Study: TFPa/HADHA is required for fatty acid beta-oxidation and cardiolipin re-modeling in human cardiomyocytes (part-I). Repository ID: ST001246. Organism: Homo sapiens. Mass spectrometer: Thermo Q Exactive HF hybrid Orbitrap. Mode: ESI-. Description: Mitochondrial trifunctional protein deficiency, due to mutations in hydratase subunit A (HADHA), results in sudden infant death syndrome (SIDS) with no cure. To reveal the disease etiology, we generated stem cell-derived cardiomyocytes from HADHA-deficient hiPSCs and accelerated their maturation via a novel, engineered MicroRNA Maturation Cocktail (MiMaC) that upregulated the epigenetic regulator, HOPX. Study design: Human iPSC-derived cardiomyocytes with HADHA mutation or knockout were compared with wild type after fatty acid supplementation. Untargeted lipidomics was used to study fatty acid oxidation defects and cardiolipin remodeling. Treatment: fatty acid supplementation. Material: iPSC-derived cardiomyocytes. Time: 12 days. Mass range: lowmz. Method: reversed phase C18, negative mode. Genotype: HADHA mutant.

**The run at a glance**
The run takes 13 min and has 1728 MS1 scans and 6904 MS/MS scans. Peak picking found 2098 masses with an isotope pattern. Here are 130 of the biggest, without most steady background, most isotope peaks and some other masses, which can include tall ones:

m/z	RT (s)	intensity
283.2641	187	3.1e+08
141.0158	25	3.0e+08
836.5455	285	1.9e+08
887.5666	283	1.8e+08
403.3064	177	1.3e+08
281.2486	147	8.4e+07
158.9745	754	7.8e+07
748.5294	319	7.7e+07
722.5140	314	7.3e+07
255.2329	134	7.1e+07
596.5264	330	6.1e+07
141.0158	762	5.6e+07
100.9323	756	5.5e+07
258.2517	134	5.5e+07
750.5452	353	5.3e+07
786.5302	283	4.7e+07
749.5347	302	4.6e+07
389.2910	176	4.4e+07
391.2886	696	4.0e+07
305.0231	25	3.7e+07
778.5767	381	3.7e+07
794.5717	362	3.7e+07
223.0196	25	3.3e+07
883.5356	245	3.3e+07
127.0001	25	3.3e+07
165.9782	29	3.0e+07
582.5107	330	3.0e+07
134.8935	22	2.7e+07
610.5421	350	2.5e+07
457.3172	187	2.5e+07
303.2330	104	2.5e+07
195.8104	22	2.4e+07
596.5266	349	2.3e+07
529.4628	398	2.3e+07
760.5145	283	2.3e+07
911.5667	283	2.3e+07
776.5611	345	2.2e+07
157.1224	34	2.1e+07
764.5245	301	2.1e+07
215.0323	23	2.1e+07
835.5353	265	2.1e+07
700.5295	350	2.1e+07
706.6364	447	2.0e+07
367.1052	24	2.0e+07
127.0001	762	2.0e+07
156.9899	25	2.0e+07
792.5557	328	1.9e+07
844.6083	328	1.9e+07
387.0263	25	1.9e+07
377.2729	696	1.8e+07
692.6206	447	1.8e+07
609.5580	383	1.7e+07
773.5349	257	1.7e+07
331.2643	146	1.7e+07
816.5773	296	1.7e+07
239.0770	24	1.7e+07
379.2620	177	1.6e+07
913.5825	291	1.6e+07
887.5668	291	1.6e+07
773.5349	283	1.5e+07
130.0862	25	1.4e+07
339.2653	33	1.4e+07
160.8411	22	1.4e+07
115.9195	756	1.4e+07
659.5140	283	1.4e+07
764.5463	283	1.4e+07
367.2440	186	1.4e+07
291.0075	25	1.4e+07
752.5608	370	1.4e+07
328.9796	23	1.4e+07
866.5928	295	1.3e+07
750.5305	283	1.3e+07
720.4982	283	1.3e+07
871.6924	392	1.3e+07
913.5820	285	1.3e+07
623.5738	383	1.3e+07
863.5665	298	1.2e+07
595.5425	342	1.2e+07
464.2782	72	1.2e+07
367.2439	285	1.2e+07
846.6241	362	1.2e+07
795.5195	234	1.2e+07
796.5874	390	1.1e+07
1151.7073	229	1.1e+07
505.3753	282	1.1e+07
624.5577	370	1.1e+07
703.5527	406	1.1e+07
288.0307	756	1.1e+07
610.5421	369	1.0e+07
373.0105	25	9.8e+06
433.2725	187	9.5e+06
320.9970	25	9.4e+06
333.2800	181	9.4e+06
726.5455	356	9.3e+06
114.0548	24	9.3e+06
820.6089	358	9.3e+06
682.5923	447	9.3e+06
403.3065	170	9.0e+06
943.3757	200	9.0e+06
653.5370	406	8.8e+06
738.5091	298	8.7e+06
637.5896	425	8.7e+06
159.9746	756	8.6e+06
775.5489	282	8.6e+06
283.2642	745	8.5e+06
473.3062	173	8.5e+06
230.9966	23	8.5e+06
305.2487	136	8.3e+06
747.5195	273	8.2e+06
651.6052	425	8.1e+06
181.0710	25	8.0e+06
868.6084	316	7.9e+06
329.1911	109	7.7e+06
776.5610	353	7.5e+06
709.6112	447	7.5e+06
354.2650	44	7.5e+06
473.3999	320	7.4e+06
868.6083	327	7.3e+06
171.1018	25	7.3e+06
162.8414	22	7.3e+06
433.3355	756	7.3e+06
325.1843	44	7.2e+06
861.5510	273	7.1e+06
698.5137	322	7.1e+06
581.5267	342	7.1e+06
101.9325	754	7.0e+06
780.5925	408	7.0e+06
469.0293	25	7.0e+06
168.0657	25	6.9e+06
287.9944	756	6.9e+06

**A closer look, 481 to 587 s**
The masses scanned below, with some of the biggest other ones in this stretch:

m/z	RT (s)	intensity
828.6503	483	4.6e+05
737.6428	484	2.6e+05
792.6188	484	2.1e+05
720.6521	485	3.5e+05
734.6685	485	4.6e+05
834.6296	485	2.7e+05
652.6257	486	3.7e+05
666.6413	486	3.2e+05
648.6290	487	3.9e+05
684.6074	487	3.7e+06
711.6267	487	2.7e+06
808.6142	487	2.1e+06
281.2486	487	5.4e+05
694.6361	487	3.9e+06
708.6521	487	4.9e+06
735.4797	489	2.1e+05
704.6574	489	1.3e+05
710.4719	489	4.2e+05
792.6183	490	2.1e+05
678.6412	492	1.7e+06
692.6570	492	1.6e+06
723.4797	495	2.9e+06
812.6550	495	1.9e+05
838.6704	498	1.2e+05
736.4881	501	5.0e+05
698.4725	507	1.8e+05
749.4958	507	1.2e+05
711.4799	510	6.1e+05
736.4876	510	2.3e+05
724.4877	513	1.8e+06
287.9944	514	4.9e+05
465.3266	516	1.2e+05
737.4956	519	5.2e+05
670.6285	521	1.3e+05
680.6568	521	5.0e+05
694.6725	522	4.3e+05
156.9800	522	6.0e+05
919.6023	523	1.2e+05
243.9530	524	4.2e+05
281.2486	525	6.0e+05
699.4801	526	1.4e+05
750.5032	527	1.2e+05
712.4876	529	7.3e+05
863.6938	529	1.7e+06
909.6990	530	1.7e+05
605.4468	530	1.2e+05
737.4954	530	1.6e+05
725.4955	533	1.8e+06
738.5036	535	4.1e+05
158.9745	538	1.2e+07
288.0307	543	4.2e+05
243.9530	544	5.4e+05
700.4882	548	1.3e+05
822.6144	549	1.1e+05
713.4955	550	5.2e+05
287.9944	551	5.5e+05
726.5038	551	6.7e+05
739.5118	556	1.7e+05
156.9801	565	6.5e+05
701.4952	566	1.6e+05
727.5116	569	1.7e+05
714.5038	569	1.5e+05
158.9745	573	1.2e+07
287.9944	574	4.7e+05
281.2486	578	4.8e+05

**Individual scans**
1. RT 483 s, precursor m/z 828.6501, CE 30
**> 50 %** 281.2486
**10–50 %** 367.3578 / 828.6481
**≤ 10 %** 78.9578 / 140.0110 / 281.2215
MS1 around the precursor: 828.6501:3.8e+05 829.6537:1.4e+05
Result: [M-H]- of PE 18:1_24:0, C47H92NO8P (rule-based lipid annotation).
Peaks:
  140.0110: C2H7NO4P-
  281.2486: C18H33O2-
  367.3578: C24H47O2-
  828.6481: precursor

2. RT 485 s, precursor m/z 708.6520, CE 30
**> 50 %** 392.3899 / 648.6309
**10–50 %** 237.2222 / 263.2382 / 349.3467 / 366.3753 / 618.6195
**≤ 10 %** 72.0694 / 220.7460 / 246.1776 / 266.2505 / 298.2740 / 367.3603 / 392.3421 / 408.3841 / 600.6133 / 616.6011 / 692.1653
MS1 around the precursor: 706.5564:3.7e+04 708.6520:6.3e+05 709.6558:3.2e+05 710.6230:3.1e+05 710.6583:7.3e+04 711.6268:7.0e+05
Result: Lipid Cer 42:1;O2 (C42H83NO3, [M+CH3COO]-), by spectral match. (ceramide).
Peaks:
  237.2222: C16H29O-
  263.2382: C18H31O-
  349.3467: C24H45O-
  392.3899: C26H50NO-
  408.3841: C26H50NO2-
  618.6195: C41H80NO2-
  648.6309: C42H82NO3-

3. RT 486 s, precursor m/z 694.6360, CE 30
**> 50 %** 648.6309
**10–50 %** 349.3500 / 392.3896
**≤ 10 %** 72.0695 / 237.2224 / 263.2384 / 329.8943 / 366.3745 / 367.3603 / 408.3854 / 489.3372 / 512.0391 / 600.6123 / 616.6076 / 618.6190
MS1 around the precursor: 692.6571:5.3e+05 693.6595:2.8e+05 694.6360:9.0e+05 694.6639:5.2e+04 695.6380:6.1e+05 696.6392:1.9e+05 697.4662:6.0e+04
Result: Elutes with scan 2, and the two masses fit one molecule, C42H83NO3, as [M+CH3COO]- there and [M+HCOO]- here. The ion is then C43H84NO5-.
Peaks:
  237.2224: C16H29O-
  263.2384: C18H31O-
  366.3745: C24H48NO-
  392.3896: C26H50NO-
  618.6190: C41H80NO2-
  648.6309: C42H82NO3-

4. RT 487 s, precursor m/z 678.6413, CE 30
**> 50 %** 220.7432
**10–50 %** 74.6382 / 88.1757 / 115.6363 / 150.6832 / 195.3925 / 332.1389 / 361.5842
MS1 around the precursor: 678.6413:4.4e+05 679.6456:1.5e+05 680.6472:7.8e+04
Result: Best ion formula, uncertain: C43H84NO4-. A better scan would help confirm this. Much of the strong signal is not assigned to this ion.

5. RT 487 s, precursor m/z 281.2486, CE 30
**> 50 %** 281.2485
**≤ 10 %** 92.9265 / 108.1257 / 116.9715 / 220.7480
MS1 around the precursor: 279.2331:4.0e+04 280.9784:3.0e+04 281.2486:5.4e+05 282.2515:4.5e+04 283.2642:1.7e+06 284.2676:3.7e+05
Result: Likely inorganic or metal-containing ion. A better scan would help confirm this. (p = 0.78)

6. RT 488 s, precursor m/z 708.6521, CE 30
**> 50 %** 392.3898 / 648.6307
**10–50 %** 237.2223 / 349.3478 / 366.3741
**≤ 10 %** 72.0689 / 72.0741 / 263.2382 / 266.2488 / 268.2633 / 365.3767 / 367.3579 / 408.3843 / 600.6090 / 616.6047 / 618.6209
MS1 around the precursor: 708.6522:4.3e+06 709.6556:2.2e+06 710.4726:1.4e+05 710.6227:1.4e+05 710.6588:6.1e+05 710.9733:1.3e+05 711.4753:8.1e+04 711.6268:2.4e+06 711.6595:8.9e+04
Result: Cer 42:1;O2, C42H83NO3, [M+CH3COO]- (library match). (ceramide).
Peaks:
  237.2223: C16H29O-
  263.2382: C18H31O-
  266.2488: C17H32NO-
  349.3478: C24H45O-
  366.3741: C24H48NO-
  367.3579: C24H47O2-
  392.3898: C26H50NO-
  408.3843: C26H50NO2-
  600.6090: C41H78NO-
  616.6047: C41H78NO2-
  618.6209: C41H80NO2-
  648.6307: C42H82NO3-

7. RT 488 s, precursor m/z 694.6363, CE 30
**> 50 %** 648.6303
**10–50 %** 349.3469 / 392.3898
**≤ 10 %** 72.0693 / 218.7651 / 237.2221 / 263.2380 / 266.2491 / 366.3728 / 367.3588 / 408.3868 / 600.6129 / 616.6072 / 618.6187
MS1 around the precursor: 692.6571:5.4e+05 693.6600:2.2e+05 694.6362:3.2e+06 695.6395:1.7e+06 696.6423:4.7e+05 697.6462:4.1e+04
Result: Elutes with scan 2, and the two masses fit one molecule, C42H83NO3, as [M+CH3COO]- there and [M+HCOO]- here. That would make the ion C43H84NO5-.
Peaks:
  237.2221: C16H29O-
  263.2380: C18H31O-
  349.3469: C24H45O-
  367.3588: C24H47O2-
  392.3898: C26H50NO-
  618.6187: C41H80NO2-
  648.6303: C42H82NO3-

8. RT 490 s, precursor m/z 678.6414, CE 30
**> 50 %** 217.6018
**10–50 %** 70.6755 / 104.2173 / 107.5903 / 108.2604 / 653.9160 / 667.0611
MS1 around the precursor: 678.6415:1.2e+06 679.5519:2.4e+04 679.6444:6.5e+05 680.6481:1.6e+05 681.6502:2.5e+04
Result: Best ion formula, uncertain: C43H84NO4-. A better scan would help confirm this. Much of the strong signal is not assigned to this ion.

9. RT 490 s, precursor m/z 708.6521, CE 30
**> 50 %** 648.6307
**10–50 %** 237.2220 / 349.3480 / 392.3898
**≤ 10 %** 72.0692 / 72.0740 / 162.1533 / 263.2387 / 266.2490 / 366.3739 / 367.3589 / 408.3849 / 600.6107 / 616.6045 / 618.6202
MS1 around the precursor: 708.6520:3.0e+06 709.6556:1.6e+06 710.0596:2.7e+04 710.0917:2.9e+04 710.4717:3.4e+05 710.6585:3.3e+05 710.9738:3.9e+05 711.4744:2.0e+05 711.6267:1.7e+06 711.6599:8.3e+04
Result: C42H83NO3, seen as [M+CH3COO]-: Cer 42:1;O2. (ceramide).
Peaks:
  237.2220: C16H29O-
  263.2387: C18H31O-
  266.2490: C17H32NO-
  349.3480: C24H45O-
  366.3739: C24H48NO-
  367.3589: C24H47O2-
  392.3898: C26H50NO-
  408.3849: C26H50NO2-
  616.6045: C41H78NO2-
  618.6202: C41H80NO2-
  648.6307: C42H82NO3-

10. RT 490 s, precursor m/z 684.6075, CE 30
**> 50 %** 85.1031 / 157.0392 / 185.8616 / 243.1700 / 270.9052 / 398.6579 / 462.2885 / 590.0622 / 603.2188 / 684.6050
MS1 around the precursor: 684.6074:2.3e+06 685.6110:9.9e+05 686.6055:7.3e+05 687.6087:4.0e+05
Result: Appears at about the same time as scan 2, and the two masses fit one molecule, C42H83NO3, as [M+CH3COO]- there and [M+Cl]- here. So this ion is probably C42H83ClNO3-.

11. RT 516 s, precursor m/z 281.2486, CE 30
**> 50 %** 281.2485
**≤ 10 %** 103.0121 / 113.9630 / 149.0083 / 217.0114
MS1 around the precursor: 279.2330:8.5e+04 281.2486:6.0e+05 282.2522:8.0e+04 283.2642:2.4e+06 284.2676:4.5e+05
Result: Best ion formula, uncertain: C18H33O2-. Possibly formed in the source.

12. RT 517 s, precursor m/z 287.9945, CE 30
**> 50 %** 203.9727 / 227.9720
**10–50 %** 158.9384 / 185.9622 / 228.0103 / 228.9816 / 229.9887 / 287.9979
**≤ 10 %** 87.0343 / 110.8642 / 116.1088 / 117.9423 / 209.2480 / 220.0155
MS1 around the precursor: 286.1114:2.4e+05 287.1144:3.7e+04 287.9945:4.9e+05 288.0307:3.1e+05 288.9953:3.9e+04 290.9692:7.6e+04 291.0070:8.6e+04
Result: Likely inorganic or metal-containing ion. (p = 0.80)

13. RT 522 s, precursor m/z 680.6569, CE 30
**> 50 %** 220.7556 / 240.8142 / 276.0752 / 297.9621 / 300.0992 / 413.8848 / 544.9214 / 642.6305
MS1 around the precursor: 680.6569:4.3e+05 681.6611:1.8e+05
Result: Likely inorganic or metal-containing ion. (p = 0.65)

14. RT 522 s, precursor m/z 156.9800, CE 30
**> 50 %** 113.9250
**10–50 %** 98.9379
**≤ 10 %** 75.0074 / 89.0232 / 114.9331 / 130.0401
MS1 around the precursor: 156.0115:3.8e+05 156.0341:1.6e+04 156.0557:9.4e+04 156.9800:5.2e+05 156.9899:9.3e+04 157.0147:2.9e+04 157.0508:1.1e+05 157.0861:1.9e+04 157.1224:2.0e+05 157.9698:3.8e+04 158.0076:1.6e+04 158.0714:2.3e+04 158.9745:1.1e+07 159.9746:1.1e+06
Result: Likely inorganic or metal-containing ion. (p = 0.80)

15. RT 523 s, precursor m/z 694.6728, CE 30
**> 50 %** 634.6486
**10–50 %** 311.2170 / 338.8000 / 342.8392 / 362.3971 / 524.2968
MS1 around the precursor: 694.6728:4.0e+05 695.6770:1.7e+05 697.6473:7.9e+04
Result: Best ion formula, uncertain: C44H88NO4-. Much of the strong signal is not assigned to this ion.

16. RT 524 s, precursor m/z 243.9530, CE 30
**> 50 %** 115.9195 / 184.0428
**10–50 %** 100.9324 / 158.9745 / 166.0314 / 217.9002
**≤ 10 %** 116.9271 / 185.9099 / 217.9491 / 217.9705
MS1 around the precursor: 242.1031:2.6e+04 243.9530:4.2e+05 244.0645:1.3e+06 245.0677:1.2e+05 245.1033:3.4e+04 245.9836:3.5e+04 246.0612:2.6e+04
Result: Likely inorganic or metal-containing ion. (p = 0.80) The spectrum may be mixed.

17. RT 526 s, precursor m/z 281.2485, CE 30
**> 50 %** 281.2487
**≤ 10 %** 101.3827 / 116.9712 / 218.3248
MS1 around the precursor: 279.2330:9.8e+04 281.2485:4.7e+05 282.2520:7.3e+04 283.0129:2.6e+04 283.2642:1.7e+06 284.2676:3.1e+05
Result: Likely inorganic or metal-containing ion. A better scan would help confirm this. (p = 0.78)

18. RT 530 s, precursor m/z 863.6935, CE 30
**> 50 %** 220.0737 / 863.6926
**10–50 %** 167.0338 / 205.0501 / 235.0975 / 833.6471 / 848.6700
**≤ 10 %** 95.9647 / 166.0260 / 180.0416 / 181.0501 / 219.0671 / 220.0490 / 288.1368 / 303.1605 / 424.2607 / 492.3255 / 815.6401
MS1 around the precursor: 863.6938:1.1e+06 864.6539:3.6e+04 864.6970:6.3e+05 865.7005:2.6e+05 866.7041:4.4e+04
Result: Tentatively Ubiquinol, COc1c(O)c(C)c(CC=C(C)CCC=C(C)CCC=C(C)CCC=C(C)CCC=C(C)CCC=C(C)CCC=C(C)CCC=C(C)CCC=C(C)CCC=C(C)C)c(O)c1OC (C59H92O4, [M-H]-). (p = 0.59). Likely class: Prenol lipids.
Candidates for C59H92O4 [M-H]-, with the chance of each:
  Ubiquinol, COc1c(O)c(C)c(CC=C(C)CCC=C(C)CCC=C(C)CCC=C(C)CCC=C(C)CCC=C(C)CCC=C(C)CCC=C(C)CCC=C(C)CCC=C(C)C)c(O)c1OC, p=59%
  COc1c(O)c(C)c2c(c1OC)OC(C)(CCC=C(C)CCC=C(C)CCC=C(C)CCC=C(C)CCC=C(C)CCC=C(C)CCC=C(C)CCC=C(C)CCC=C(C)C)CC2, p=12%
  not listed, p=29%
Peaks:
  181.0501: C9H9O4-
  205.0501: C11H9O4-
  220.0737: C12H12O4-•
  235.0975: C13H15O4-
  303.1605: C18H23O4-
  833.6471: C57H85O4-
  848.6700: C58H88O4-•
  863.6926: precursor

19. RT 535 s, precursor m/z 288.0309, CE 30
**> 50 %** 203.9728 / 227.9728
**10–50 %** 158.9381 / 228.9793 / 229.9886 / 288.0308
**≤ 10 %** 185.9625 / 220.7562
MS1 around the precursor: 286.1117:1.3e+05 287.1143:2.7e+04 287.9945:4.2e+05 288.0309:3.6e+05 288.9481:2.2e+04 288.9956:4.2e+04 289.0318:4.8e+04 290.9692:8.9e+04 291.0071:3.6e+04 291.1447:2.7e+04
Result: Likely inorganic or metal-containing ion. (p = 0.80) The spectrum may be mixed.

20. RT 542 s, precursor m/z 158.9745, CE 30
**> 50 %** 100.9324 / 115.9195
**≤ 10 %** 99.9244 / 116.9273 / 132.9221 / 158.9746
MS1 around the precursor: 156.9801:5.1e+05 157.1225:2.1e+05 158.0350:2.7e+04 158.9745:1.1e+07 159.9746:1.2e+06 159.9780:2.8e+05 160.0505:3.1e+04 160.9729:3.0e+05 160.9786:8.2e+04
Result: Likely inorganic or metal-containing ion. (p = 0.80)

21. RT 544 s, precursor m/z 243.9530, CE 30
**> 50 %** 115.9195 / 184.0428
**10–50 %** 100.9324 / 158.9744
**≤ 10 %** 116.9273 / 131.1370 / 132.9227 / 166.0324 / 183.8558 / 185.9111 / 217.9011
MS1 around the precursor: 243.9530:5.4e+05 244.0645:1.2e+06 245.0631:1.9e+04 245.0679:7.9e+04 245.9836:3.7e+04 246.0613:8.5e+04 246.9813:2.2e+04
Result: Likely inorganic or metal-containing ion. (p = 0.80) The spectrum may be mixed.

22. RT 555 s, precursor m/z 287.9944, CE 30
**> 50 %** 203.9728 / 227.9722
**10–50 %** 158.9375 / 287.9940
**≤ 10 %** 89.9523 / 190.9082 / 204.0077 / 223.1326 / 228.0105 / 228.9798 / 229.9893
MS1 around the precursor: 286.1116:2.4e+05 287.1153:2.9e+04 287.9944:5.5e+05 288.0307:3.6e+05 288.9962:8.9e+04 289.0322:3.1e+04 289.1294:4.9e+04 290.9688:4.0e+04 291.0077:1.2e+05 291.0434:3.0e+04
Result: Likely inorganic or metal-containing ion. (p = 0.80)

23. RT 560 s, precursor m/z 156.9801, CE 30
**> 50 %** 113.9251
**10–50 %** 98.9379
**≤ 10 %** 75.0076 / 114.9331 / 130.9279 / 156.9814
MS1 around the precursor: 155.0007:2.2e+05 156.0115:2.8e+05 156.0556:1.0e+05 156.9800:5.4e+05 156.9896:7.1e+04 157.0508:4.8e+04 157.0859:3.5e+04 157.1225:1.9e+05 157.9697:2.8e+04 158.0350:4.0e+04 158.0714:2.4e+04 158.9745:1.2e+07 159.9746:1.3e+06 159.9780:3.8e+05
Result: Likely inorganic or metal-containing ion. (p = 0.80)

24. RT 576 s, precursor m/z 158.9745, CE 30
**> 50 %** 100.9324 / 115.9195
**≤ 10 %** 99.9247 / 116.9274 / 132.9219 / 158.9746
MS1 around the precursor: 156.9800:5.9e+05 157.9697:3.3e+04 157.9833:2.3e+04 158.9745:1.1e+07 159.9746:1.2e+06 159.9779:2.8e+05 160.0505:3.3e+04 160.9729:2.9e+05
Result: Likely inorganic or metal-containing ion. (p = 0.80)

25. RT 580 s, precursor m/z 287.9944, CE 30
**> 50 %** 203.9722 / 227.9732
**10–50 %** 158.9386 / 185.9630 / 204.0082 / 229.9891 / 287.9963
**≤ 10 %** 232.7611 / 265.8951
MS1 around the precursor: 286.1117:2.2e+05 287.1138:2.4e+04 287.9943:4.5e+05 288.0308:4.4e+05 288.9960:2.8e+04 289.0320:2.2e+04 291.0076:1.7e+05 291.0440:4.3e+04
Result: Likely inorganic or metal-containing ion. (p = 0.80)

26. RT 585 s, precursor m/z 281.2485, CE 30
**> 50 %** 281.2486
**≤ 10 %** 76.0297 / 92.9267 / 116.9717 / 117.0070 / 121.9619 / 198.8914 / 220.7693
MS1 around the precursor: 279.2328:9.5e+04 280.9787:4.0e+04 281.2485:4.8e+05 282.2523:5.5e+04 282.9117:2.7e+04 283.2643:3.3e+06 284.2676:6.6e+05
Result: Likely inorganic or metal-containing ion. (p = 0.80)

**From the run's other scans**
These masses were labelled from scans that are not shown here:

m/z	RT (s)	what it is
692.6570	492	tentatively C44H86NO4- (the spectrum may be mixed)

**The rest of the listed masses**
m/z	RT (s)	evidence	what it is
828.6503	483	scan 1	PE 18:1_24:0, C47H92NO8P [M-H]-
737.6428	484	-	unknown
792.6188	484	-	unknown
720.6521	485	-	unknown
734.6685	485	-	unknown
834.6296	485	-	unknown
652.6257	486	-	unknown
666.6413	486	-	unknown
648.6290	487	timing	probably [M-H]- of the molecule that gives 708.6521 (putatively Cer 42:1;O2)
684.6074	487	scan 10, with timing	probably [M+Cl]- of the molecule that gives 708.6521 (putatively Cer 42:1;O2)
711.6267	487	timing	probably [M+NO3]- of the molecule that gives 708.6521 (putatively Cer 42:1;O2)
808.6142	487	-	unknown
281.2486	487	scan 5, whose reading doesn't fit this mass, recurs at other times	unknown (perhaps background, or a peak's tail)
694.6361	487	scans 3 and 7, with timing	probably [M+HCOO]- of the molecule that gives 708.6521 (putatively Cer 42:1;O2)
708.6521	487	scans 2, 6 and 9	putatively Cer 42:1;O2, C42H83NO3 [M+CH3COO]-
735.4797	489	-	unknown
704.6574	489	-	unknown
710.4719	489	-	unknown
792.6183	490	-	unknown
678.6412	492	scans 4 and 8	tentatively C43H84NO4- (the spectrum may be mixed)
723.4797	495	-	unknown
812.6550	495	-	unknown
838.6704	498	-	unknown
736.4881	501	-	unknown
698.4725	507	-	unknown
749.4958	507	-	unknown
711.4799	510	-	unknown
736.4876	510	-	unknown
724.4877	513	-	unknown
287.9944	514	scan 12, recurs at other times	probably an inorganic or metal-containing ion (perhaps background, or a peak's tail)
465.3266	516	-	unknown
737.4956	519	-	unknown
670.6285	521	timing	probably [M+Cl]- of the molecule that gives 694.6725 (tentatively C42H85NO2)
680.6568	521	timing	probably [M+HCOO]- of the molecule that gives 694.6725 (tentatively C42H85NO2)
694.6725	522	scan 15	tentatively C44H88NO4- (the spectrum may be mixed), which with 680.6568 and 670.6285 fits [M+CH3COO]- of C42H85NO2
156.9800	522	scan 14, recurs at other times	probably an inorganic or metal-containing ion (perhaps background, or a peak's tail)
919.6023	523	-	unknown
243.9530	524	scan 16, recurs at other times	probably an inorganic or metal-containing ion (perhaps background, or a peak's tail)
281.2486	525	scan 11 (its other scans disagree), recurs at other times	tentatively C18H33O2- (perhaps background, or a peak's tail)
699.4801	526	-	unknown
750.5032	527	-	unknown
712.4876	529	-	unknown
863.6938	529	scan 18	tentatively Ubiquinol, C59H92O4 [M-H]-
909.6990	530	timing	probably [M+HCOO]- of the molecule that gives 863.6938 (tentatively Ubiquinol)
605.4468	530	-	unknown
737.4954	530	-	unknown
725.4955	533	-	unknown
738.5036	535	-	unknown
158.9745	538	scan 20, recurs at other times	probably an inorganic or metal-containing ion (perhaps background, or a peak's tail)
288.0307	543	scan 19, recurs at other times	probably an inorganic or metal-containing ion (perhaps background, or a peak's tail)
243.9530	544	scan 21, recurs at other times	probably an inorganic or metal-containing ion (perhaps background, or a peak's tail)
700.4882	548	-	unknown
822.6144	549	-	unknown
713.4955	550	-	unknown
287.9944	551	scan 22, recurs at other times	probably an inorganic or metal-containing ion (perhaps background, or a peak's tail)
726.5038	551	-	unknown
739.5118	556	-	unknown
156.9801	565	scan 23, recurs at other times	probably an inorganic or metal-containing ion (perhaps background, or a peak's tail)
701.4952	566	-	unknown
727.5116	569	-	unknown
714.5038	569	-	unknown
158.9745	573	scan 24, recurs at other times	probably an inorganic or metal-containing ion (perhaps background, or a peak's tail)
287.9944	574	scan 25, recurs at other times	probably an inorganic or metal-containing ion (perhaps background, or a peak's tail)
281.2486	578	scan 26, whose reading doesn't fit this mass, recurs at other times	unknown (perhaps background, or a peak's tail)

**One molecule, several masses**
- At 487 s, 5 masses probably come from one molecule, putatively Cer 42:1;O2 (C42H83NO3): 708.6521 [M+CH3COO]-, 648.6290 [M-H]-, 694.6361 [M+HCOO]-, 684.6074 [M+Cl]- and 711.6267 [M+NO3]-.
- At 522 s, 3 masses probably come from one molecule, C42H85NO2: 694.6725 [M+CH3COO]-, 680.6568 [M+HCOO]- and 670.6285 [M+Cl]-.
- At 529 s, 2 masses probably come from one molecule, tentatively Ubiquinol (C59H92O4): 863.6938 [M-H]- and 909.6990 [M+HCOO]-.